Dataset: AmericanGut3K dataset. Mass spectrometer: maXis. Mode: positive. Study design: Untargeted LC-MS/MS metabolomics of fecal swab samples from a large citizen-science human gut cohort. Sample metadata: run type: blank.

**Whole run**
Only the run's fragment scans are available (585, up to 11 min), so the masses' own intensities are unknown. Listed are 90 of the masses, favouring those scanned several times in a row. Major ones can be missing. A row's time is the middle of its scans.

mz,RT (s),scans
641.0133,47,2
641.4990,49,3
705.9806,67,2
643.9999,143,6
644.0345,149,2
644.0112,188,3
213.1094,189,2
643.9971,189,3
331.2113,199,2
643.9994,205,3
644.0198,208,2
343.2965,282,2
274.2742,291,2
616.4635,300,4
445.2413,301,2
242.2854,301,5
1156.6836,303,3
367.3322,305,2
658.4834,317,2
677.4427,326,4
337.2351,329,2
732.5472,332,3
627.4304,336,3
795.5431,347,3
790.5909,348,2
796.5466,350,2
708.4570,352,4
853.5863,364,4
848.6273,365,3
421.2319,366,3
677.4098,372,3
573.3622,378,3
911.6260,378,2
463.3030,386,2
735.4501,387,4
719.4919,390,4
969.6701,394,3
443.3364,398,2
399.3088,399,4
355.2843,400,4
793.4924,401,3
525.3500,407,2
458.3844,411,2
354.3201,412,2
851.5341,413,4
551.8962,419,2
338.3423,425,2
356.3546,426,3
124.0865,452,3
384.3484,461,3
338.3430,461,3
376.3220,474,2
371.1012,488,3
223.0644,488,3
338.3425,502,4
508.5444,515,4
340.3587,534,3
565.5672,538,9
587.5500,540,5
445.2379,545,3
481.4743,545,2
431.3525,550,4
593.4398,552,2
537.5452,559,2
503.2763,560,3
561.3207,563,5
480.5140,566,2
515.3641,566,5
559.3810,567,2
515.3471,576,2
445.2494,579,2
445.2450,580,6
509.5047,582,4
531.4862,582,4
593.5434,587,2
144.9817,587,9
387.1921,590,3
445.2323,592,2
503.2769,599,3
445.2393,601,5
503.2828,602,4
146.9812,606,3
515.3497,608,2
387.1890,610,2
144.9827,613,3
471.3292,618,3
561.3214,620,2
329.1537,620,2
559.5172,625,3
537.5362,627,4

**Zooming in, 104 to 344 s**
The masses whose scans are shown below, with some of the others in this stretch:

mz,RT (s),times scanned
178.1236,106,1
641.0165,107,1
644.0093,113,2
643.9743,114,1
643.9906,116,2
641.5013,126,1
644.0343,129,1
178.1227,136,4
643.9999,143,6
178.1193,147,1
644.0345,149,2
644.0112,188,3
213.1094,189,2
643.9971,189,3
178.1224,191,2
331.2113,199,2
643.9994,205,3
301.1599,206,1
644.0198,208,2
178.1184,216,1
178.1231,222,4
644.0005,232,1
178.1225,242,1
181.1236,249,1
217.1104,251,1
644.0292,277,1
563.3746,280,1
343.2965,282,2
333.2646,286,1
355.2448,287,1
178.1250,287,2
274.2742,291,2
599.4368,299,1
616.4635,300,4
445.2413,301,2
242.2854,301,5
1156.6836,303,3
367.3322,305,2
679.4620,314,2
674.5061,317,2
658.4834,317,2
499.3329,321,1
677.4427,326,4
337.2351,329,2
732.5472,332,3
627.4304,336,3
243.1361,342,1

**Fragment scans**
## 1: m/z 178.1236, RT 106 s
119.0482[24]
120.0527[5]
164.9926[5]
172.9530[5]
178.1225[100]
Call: The ion is C11H16NO+. This scan alone may not settle the call.
Fragment ions:
119.0482 C8H7O+ loss of C3H9N
178.1225 C11H16NO+ (precursor)

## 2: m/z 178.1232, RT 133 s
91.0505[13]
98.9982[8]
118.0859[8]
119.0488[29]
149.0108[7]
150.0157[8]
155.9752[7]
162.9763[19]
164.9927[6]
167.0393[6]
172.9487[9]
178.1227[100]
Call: Ion formula probably C11H16NO+.

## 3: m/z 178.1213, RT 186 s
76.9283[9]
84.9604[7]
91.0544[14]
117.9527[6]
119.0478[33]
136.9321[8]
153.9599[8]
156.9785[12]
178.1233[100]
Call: Ion formula probably C11H16NO+. This scan alone may not settle the call.

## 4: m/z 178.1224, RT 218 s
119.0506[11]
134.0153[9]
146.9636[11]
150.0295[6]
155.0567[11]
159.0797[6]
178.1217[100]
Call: Ion formula probably C11H16NO+.

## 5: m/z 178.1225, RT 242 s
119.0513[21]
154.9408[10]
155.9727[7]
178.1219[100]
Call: The ion is C11H16NO+.

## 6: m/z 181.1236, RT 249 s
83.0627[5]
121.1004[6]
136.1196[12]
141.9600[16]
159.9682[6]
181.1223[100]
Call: Ion formula probably C11H17O2+. This scan alone may not settle the call.

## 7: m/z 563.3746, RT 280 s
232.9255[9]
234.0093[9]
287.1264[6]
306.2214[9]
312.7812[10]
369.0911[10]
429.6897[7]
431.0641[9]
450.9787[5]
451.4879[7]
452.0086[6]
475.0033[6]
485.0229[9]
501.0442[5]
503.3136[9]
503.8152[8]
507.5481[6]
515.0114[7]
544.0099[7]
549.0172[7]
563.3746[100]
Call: The ion is C27H56NaO10+. Another ion of the same compound would help confirm this.

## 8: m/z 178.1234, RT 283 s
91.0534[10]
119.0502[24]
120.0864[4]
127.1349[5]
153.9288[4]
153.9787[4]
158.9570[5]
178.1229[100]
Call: The ion is C11H16NO+. This scan alone may not settle the call.

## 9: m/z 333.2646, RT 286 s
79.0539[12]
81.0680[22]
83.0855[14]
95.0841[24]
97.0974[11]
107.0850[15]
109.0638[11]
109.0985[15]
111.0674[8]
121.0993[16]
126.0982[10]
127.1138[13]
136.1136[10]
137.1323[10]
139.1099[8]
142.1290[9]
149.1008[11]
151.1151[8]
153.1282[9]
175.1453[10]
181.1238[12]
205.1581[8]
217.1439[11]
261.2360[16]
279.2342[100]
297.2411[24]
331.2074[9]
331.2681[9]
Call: Ion formula probably C18H37O5+. This scan alone may not settle the call.

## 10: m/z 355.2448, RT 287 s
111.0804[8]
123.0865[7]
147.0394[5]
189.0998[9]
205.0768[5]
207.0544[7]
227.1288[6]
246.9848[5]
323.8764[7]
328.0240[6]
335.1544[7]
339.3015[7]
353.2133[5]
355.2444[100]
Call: Ion formula probably C18H36NaO5+. Another ion of the same compound would help confirm this.

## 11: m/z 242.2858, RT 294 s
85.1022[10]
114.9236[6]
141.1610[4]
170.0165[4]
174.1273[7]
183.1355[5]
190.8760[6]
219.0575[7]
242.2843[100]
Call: Ion formula probably C16H36N+. This scan alone may not settle the call.

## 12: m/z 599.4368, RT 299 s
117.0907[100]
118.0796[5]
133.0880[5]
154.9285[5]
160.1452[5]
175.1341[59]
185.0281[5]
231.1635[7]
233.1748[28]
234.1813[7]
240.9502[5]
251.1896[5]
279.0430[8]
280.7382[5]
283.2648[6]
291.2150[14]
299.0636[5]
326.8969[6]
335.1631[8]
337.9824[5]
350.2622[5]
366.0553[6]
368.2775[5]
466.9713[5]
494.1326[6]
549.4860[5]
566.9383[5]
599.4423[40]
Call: Tentatively PPG (10), CC(O)COC(C)COC(C)COC(C)COC(C)COC(C)COC(C)COC(C)COC(C)COC(C)CO (C30H62O11, [M+H]+). Likely class: Organooxygen compounds.
Candidates for C30H62O11 [M+H]+, with the chance of each:
PPG (10), CC(O)COC(C)COC(C)COC(C)COC(C)COC(C)COC(C)COC(C)COC(C)COC(C)CO (0.60)
CC(O)COC(C)COC(C)COC(C)COC(C)COCC(C)OCC(C)OCC(C)OCC(C)OCC(C)O (0.16)
other (0.24)
Fragment ions:
117.0907 C6H13O2+
185.0281 C4H9O8+
233.1748 C12H25O4+
291.2150 C15H31O5+
599.4423 C30H63O11+ (precursor)

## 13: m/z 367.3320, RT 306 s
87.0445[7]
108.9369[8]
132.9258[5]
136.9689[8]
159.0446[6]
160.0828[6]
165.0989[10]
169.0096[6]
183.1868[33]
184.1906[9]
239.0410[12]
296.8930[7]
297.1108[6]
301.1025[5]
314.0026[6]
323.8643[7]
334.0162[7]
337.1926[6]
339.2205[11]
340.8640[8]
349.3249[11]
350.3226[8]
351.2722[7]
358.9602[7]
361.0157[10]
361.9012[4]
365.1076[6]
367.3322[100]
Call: Ion formula probably C22H43N2O2+.

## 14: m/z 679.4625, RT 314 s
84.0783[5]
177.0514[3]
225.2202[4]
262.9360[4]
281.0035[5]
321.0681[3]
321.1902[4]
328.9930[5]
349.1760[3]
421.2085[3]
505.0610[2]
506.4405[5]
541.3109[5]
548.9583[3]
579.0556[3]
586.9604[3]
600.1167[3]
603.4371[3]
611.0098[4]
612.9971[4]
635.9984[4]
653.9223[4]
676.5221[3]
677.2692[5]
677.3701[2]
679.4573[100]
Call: Ion formula probably C33H68NaO12+. Another ion of the same compound would help confirm this.

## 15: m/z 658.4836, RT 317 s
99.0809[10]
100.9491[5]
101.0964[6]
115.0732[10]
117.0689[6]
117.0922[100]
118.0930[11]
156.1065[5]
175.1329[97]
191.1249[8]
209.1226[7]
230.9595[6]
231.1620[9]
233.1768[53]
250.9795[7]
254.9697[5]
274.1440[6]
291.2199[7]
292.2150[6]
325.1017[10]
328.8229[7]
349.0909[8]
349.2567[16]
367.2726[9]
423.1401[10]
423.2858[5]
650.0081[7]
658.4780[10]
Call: By mass alone: 117.0689 C9H9+, 101.0964 C6H13O+, 99.0809 C6H11O+. Formula: undetermined. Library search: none.

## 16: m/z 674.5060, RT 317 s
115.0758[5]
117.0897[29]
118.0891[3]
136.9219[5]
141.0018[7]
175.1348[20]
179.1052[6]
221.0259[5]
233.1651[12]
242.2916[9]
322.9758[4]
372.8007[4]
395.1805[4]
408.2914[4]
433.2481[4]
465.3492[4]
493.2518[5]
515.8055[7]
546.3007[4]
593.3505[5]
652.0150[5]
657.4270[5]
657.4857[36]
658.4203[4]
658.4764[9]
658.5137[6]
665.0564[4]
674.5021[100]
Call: The ion is C33H72NO12+. This scan alone may not settle the call.

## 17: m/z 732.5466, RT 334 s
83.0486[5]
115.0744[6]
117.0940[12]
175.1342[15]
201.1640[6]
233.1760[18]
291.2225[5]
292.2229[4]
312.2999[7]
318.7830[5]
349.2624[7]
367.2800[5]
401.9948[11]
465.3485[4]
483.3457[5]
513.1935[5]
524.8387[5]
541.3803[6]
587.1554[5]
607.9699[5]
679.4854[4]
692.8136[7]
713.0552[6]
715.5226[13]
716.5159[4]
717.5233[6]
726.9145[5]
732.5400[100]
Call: Ion formula probably C36H78NO13+.

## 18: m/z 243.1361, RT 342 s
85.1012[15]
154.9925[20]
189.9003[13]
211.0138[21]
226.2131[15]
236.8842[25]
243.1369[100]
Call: Ion formula probably C14H20NaO2+. This scan alone may not settle the call.

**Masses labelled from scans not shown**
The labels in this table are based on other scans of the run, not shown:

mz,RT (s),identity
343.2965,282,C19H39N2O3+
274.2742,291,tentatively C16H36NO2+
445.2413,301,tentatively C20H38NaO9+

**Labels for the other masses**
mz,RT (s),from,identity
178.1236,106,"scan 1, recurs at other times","probably C11H16NO+ (perhaps background, or a peak's tail)"
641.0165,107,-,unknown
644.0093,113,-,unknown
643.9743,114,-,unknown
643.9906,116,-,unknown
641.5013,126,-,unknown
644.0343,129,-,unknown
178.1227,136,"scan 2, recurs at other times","tentatively C11H16NO+ (perhaps background, or a peak's tail)"
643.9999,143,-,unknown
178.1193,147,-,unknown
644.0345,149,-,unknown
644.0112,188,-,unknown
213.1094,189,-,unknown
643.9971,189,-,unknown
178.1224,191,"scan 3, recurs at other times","tentatively C11H16NO+ (perhaps background, or a peak's tail)"
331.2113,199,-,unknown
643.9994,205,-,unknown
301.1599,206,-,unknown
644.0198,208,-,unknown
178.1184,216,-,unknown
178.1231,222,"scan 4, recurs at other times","tentatively C11H16NO+ (perhaps background, or a peak's tail)"
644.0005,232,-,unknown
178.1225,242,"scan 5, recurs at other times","probably C11H16NO+ (perhaps background, or a peak's tail)"
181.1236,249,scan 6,tentatively C11H17O2+
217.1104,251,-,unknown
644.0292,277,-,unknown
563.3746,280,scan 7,probably C27H56NaO10+
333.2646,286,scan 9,tentatively C18H37O5+
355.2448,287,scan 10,tentatively C18H36NaO5+
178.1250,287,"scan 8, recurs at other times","probably C11H16NO+ (perhaps background, or a peak's tail)"
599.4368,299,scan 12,"tentatively PPG (10), C30H62O11 [M+H]+, usually a lab contaminant"
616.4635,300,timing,"probably [M+NH4]+ of the molecule that gives 599.4368 (tentatively PPG (10)), usually a lab contaminant"
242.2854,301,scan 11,tentatively C16H36N+
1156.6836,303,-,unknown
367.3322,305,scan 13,tentatively C22H43N2O2+
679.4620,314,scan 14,tentatively C33H68NaO12+
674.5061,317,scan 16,probably C33H72NO12+
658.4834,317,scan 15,unknown
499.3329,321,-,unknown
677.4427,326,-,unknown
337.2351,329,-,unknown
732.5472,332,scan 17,tentatively C36H78NO13+
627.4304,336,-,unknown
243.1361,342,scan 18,tentatively C14H20NaO2+

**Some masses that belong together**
- At 299 s, 2 masses probably come from one molecule, tentatively PPG (10) (C30H62O11), usually a lab contaminant: 599.4368 [M+H]+ and 616.4635 [M+NH4]+.